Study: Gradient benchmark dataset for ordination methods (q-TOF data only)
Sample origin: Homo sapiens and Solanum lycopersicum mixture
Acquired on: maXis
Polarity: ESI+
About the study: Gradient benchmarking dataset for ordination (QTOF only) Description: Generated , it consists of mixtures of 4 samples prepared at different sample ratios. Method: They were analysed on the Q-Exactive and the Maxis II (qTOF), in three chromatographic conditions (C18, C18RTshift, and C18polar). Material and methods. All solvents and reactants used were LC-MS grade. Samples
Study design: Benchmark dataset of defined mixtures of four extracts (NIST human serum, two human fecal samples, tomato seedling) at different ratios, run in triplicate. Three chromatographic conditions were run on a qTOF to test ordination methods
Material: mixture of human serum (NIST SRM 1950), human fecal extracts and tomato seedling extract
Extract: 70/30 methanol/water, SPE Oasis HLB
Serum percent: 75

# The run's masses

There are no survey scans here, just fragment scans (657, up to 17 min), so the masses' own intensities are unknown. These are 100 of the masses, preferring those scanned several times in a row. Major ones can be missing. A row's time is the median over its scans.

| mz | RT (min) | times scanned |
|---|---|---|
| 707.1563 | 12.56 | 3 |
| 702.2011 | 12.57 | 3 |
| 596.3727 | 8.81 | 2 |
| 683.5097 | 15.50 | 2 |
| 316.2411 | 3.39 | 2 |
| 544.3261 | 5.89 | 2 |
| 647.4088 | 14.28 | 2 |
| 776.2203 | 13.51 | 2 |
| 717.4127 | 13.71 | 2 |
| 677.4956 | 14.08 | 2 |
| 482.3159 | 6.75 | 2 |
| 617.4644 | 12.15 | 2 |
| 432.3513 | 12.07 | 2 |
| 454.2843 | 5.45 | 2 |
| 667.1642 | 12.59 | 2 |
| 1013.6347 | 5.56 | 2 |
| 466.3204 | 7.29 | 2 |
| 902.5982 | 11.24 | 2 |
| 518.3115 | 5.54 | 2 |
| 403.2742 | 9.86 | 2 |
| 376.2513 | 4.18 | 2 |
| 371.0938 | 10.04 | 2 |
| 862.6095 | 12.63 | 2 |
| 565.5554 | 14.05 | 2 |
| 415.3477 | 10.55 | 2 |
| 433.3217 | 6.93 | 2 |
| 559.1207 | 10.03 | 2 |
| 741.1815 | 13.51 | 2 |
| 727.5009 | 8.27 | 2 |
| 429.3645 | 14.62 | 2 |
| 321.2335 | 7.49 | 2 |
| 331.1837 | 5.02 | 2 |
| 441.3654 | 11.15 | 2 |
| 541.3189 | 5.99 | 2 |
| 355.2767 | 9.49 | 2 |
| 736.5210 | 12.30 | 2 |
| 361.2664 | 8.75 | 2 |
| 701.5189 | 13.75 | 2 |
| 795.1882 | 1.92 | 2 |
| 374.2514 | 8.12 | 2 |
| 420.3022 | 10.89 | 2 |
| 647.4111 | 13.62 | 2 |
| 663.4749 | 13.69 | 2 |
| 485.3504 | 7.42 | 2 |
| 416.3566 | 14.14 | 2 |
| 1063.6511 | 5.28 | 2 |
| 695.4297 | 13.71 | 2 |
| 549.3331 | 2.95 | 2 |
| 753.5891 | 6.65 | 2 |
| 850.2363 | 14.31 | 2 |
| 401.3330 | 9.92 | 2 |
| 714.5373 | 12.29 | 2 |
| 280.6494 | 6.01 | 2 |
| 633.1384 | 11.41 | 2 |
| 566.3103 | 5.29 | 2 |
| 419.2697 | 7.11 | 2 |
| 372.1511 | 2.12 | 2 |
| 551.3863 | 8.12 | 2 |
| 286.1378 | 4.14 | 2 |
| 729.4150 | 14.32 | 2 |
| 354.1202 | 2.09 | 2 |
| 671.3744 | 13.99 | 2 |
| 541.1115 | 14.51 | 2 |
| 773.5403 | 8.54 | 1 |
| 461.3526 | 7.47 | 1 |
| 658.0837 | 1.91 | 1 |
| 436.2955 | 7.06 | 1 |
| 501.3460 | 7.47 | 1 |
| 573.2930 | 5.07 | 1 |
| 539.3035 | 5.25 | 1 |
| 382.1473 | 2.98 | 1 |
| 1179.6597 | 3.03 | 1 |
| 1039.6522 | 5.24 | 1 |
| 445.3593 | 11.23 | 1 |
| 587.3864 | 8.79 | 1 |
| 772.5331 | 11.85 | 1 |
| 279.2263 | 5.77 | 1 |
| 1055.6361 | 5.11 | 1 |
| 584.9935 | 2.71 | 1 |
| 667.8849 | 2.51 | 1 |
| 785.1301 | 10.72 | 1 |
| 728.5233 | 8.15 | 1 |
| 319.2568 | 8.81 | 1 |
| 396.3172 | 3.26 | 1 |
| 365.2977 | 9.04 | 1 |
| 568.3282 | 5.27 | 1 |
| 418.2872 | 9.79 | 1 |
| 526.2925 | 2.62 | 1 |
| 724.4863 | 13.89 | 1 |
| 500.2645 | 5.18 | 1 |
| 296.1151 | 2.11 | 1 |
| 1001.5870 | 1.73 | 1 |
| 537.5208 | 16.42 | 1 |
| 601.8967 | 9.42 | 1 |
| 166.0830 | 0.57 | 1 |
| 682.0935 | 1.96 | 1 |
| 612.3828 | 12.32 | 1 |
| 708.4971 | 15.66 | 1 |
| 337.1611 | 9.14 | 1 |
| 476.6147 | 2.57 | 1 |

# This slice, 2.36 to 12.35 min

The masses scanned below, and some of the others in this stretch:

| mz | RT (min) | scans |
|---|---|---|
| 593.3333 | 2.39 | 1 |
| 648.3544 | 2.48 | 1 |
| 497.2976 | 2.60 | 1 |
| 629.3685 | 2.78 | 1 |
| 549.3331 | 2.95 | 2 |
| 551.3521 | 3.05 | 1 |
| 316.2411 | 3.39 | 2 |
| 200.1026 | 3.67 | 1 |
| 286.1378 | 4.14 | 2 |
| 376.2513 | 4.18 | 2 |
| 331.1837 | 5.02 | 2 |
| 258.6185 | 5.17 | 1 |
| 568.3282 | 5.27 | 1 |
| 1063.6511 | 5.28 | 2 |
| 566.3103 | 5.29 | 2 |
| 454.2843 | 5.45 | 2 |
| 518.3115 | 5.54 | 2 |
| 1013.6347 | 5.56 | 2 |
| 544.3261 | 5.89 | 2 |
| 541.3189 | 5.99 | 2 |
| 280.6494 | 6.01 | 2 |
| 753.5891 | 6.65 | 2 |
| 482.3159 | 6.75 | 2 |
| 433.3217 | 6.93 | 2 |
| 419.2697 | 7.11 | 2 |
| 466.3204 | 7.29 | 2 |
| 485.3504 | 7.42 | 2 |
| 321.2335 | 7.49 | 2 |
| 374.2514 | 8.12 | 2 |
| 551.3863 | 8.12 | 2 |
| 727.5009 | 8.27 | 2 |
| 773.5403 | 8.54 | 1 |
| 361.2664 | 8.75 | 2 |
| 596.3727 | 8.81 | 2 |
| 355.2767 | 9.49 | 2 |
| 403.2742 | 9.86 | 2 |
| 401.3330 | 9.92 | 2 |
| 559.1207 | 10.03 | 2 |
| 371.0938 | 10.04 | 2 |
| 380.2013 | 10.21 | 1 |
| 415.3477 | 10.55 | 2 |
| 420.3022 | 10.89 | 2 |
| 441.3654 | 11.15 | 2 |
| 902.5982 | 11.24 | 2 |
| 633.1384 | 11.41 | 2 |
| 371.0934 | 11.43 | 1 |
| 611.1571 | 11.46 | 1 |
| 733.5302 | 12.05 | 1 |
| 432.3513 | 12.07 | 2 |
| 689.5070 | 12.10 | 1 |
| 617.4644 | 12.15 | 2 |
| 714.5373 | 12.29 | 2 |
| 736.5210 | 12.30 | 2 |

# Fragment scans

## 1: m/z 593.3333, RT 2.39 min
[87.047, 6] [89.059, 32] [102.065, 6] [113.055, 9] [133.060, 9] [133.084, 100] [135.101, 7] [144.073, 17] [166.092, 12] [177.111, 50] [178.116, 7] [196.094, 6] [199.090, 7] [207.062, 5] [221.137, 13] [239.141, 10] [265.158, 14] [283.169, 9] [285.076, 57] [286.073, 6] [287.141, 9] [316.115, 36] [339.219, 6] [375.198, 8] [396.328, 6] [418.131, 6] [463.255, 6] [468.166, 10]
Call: Ion C33H45N4O6+, likely [M+H]+ of C33H44N4O6; structure open. (p = 0.75). Likely class: Tetrapyrroles and derivatives. This scan alone may not settle the call.
Structure candidates for C33H44N4O6 [M+H]+, most likely first: CCC1=C(C)C(=O)NC1CC1=NC(=Cc2[nH]c(CC3NC(=O)C(CC)C3C)c(C)c2CCC(=O)O)C(CCC(=O)O)=C1C (in silico), p=0.10; CCC=C(C)C(Cc1[nH]c(C=C2N=C(CC3NC(=O)C(C)=C3CC)C(C)=C2CCC(=O)O)c(CCC(=O)O)c1C)NC=O, p=0.03; other, p=0.87
Peaks: 396.328 C27H42NO+; 375.198 C25H27O3+; 286.073 C15H12NO5+; 283.169 C19H23O2+; 265.158 C19H21O+; 207.062 C6H11N2O6+; 135.101 C6H15O3+; 133.060 C4H9N2O3+; 102.065 C3H8N3O+

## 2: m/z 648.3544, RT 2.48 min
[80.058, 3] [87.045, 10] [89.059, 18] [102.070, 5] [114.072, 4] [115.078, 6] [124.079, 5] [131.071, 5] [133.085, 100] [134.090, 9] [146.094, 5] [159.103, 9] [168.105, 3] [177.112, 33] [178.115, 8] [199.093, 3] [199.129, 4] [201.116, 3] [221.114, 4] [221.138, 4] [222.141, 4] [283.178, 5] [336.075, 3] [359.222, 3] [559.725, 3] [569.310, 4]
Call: Best ion formula, uncertain: C31H54NO13+. This scan alone may not settle the call. (p = 0.65).
Peaks: 221.138 C10H21O5+; 177.112 C8H17O4+; 159.103 C8H15O3+; 133.085 C6H13O3+; 131.071 C6H11O3+; 89.059 C4H9O2+; 87.045 C4H7O2+

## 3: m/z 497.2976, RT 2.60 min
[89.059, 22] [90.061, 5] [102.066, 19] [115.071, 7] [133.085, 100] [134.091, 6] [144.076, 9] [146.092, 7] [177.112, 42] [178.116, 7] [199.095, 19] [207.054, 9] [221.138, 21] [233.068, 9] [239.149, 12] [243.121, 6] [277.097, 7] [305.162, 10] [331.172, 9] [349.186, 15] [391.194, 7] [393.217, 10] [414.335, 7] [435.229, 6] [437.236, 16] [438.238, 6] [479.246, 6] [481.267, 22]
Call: Best ion formula, uncertain: C23H45O11+. (p = 0.59).
Structure candidates for C23H44O11 [M+H]+, most likely first: C#CCOCCOCCOCCOCCOCCOCCOCCOCCOCCOCCO, p=0.37; other, p=0.63
Peaks: 481.267 C22H41O11+ loss of CH4; 437.236 C20H37O10+ loss of C3H8O; 349.186 C16H29O8+; 305.162 C14H25O7+; 243.121 C12H19O5+; 239.149 C10H23O6+; 233.068 C9H13O7+; 221.138 C10H21O5+; 199.095 C10H15O4+; 177.112 C8H17O4+; 133.085 C6H13O3+; 89.059 C4H9O2+

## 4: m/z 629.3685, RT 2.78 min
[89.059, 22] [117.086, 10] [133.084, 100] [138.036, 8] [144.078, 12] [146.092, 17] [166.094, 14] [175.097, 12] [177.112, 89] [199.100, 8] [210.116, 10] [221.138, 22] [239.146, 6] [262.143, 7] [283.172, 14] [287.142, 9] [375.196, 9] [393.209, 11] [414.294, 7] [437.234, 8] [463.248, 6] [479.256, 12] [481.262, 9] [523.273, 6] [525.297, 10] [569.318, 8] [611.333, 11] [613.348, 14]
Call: Best ion formula, uncertain: C29H57O14+. This scan alone may not settle the call. (p = 0.63).
Structure candidates for C29H56O14 [M+H]+, most likely first: C#CCOCCOCCOCCOCCOCCOCCOCCOCCOCCOCCOCCOCCOCCO, p=0.22; other, p=0.78
Peaks: 613.348 C28H53O14+ loss of CH4; 569.318 C26H49O13+ loss of C3H8O; 481.262 C22H41O11+; 437.234 C20H37O10+; 393.209 C18H33O9+; 287.142 C21H19O+; 239.146 C10H23O6+; 221.138 C10H21O5+; 177.112 C8H17O4+; 175.097 C8H15O4+; 133.084 C6H13O3+; 89.059 C4H9O2+

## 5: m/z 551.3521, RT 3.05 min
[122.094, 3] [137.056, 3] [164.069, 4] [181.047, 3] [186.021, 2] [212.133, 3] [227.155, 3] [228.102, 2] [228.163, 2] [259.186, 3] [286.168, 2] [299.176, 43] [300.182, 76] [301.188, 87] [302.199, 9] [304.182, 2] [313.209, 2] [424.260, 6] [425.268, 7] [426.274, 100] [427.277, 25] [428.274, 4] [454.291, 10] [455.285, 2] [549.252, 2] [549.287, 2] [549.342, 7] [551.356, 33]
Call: Best ion formula, uncertain: C32H47N4O4+. (p = 0.50).
Peaks: 551.356 C32H47N4O4+ precursor; 454.291 C28H40NO4+ loss of C4H7N3; 425.268 C27H37O4+

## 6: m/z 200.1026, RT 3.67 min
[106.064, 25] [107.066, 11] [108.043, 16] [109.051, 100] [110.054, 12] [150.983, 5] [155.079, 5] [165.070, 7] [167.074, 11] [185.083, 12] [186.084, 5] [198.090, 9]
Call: Ion C8H14N3O3+, likely [M+H]+ of C8H13N3O3; structure open. (p = 0.71).
Peaks: 108.043 C6H6NO+ loss of C2H8N2O2; 106.064 C7H8N+ loss of CH6N2O3

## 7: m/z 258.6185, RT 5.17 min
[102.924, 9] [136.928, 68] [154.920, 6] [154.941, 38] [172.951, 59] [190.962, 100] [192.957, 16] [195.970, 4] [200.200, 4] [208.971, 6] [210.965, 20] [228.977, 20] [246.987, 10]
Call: Likely inorganic or metal-containing ion. This scan alone may not settle the call. (p = 0.71)

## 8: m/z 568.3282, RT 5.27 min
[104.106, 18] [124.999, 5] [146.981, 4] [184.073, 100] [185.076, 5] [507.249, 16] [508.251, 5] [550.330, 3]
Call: A weak lead: PC 18:1;O2, C26H50NO10P, [M+H]+. (p = 0.86).
Peaks: 184.073 C5H15NO4P+; 124.999 C2H6O4P+; 104.106 C5H14NO+

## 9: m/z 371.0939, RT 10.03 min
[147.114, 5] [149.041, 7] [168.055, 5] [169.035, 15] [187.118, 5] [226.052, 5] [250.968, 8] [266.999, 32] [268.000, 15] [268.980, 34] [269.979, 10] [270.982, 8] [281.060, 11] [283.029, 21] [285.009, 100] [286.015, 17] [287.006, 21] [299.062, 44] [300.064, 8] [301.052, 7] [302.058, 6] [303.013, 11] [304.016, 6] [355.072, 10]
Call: Likely siloxane background ion. (p = 0.95)

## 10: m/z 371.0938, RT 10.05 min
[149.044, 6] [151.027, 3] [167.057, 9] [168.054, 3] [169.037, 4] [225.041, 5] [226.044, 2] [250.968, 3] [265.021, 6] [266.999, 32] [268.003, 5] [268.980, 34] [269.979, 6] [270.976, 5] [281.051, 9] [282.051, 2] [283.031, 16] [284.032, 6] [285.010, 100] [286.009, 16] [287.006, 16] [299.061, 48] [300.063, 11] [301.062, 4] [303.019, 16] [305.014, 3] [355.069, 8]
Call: Likely siloxane background ion. (p = 0.95)

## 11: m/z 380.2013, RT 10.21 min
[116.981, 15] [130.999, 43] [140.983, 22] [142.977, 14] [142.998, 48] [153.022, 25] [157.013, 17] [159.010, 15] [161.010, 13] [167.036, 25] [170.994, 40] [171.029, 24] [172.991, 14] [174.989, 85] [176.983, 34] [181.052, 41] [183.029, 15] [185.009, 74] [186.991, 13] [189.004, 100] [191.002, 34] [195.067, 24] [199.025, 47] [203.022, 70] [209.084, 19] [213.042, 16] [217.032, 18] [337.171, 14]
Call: Likely metal adduct ion. (p = 0.60)

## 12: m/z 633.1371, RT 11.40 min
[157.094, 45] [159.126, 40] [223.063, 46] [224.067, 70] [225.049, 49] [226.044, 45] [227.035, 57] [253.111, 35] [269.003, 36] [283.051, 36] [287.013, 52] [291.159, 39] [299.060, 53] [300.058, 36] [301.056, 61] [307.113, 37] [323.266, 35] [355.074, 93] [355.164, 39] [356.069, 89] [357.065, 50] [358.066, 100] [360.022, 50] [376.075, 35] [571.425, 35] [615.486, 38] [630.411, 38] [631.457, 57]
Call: Best ion formula, uncertain: C27H30NaO16+. This ion alone may not settle the call. (p = 0.84).
Peaks: 355.164 C23H24NaO2+; 227.035 C13H7O4+

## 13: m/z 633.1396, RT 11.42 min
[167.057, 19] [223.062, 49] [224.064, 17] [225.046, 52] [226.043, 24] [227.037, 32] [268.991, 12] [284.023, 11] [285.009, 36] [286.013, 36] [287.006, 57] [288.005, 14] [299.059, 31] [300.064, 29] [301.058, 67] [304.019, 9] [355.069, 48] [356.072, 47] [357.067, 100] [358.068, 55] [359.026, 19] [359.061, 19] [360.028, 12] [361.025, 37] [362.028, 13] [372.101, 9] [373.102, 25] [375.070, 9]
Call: Best ion formula, uncertain: C27H30NaO16+. This ion alone may not settle the call. (p = 0.90).
Peaks: 359.026 C13H11O12+; 301.058 C12H13O9+; 287.006 C10H7O10+; 227.037 C6H11O9+; 223.062 C11H11O5+; 167.057 C5H11O6+

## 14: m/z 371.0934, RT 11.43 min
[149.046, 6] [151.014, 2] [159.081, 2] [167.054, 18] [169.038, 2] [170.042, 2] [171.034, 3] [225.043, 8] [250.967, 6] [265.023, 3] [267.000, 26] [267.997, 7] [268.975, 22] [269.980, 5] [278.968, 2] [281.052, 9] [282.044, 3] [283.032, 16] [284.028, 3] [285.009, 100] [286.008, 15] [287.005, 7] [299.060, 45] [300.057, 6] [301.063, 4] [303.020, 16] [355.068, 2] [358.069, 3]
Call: Likely siloxane background ion. (p = 0.95)

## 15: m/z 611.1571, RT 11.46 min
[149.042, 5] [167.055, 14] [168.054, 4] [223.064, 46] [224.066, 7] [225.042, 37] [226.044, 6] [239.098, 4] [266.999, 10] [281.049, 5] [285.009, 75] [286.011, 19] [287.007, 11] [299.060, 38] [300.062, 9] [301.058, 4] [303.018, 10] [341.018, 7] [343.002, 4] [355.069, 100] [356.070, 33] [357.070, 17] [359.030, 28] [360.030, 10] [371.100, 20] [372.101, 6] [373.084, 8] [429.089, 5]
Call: Likely siloxane background ion. (p = 0.95)

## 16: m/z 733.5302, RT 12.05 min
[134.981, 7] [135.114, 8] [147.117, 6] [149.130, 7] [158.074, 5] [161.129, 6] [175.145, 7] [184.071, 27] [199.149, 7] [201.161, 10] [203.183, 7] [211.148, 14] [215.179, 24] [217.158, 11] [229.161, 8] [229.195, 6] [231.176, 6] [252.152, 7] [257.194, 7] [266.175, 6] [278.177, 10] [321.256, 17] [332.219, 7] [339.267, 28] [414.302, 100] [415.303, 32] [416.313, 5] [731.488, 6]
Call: A weak lead: SM 37:7;O2, C42H73N2O6P, [M+H]+. This scan alone may not settle the call. (p = 0.66).
Peaks: 266.175 C15H24NO3+; 231.176 C16H23O+; 229.195 C17H25+; 217.158 C15H21O+; 215.179 C16H23+; 201.161 C10H21N2O2+; 199.149 C15H19+; 184.071 C5H15NO4P+; 175.145 C8H19N2O2+; 161.129 C7H17N2O2+; 149.130 C6H17N2O2+; 147.117 C11H15+; 135.114 C5H15N2O2+

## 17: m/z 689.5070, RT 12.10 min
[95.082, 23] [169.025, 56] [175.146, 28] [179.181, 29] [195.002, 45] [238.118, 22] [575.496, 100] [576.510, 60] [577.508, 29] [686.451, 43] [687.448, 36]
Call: Best ion formula, uncertain: C38H74O8P+. This scan alone may not settle the call. (p = 0.69).
Structure candidates for C38H73O8P [M+H]+, most likely first: CCCCCCCCC=CCCCCCCCC(=O)OC(COC(=O)CCCCCCCCCCCCCCC)COP(=O)(O)OC, p=0.20; CCCCCCCCCC=CCCCCCCCC(=O)OC(COC(=O)CCCCCCCCCCCCCC)COP(=O)(O)OC, p=0.03; CCCCCCC=CCCCCCCCC(=O)OC(COC(=O)CCCCCCCCCCCCCCCCC)COP(=O)(O)OC, p=0.03; CCCCCCCC=CCCCCCCCC(=O)OC(COC(=O)CCCCCCCCCCCCCCCC)COP(=O)(O)OC, p=0.03; CCCCCCCCC=CCCCCCCCCCCCC(=O)OC(COC(=O)CCCCCCCCCCC)COP(=O)(O)OC, p=0.03; other, p=0.68
Peaks: 179.181 C13H23+; 175.146 C13H19+; 169.025 C4H10O5P+

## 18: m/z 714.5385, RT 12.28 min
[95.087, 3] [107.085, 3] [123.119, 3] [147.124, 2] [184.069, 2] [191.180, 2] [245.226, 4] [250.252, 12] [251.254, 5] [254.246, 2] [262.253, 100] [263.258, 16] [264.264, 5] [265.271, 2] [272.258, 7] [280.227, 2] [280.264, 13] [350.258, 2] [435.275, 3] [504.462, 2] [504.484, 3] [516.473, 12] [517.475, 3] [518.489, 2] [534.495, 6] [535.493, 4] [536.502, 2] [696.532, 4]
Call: Best ion formula, uncertain: C36H76NO12+. The call may need more than this one scan. (p = 0.56).
Peaks: 696.532 C36H74NO11+ loss of H2O; 516.473 C34H62NO2+; 280.264 C18H34NO+; 272.258 C16H34NO2+; 262.253 C18H32N+; 250.252 C17H32N+; 245.226 C18H29+

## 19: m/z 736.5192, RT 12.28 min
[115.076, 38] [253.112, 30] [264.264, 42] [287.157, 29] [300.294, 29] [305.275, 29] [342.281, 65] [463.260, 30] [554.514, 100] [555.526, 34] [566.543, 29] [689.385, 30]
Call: A weak lead: PC 30:1;O2, C38H74NO10P, [M+H]+. This scan alone may not settle the call. (p = 0.62).
Peaks: 554.514 C34H68NO4+; 342.281 C23H36NO+; 115.076 C6H11O2+

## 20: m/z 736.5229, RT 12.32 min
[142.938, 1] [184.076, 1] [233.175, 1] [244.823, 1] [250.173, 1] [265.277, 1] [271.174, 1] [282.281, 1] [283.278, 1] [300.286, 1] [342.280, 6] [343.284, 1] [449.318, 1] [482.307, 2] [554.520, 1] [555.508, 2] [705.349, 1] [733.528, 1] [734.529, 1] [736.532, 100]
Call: A weak lead: PC O-34:6, C42H74NO7P, [M+H]+. This scan alone may not settle the call. (p = 0.62).
Peaks: 736.532 C42H75NO7P+ precursor; 449.318 C27H46O3P+; 342.280 C23H36NO+; 300.286 C18H38NO2+; 282.281 C18H36NO+; 233.175 C12H25O4+; 184.076 C12H10NO+

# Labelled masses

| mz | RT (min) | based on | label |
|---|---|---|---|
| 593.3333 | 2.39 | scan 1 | probably C33H44N4O6 [M+H]+ |
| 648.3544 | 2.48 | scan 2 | tentatively C31H54NO13+, in a PEG-type series, so probably a contaminant |
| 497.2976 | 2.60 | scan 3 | tentatively C23H45O11+ |
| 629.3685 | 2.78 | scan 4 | tentatively C29H57O14+ |
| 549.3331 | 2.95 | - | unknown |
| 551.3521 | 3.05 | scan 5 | tentatively C32H47N4O4+ |
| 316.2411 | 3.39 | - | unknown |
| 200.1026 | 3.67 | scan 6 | probably C8H13N3O3 [M+H]+ |
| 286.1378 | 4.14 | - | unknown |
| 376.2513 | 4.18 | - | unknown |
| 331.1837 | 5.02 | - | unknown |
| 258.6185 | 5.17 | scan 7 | probably an inorganic or metal-containing ion |
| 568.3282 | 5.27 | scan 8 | tentatively PC 18:1;O2, C26H50NO10P [M+H]+ |
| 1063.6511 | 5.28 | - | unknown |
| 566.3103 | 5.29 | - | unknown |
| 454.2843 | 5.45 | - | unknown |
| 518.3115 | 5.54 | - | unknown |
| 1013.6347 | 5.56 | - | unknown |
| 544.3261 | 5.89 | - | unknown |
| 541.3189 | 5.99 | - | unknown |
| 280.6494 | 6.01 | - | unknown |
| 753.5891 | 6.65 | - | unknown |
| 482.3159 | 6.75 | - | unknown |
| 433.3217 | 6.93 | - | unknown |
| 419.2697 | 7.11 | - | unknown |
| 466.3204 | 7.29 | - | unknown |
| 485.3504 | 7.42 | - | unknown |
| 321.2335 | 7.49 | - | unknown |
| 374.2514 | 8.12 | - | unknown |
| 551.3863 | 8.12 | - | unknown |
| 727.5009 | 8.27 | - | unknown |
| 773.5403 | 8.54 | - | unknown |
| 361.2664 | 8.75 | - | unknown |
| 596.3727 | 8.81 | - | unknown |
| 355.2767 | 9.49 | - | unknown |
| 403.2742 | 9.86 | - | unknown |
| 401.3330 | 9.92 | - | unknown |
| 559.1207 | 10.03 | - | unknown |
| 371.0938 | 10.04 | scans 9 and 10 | probably a siloxane background ion |
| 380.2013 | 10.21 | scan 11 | probably a metal adduct ion |
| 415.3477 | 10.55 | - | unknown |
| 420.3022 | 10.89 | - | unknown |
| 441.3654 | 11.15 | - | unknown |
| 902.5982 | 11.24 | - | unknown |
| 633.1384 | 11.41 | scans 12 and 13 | tentatively C27H30NaO16+ |
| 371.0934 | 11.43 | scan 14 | probably a siloxane background ion |
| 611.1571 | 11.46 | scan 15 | probably a siloxane background ion |
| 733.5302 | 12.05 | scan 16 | tentatively SM 37:7;O2, C42H73N2O6P [M+H]+ |
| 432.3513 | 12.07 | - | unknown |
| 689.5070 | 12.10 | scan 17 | tentatively C38H74O8P+ |
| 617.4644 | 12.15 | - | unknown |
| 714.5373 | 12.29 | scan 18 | tentatively C36H76NO12+ |
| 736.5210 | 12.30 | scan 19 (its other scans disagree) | tentatively PC 30:1;O2, C38H74NO10P [M+H]+ |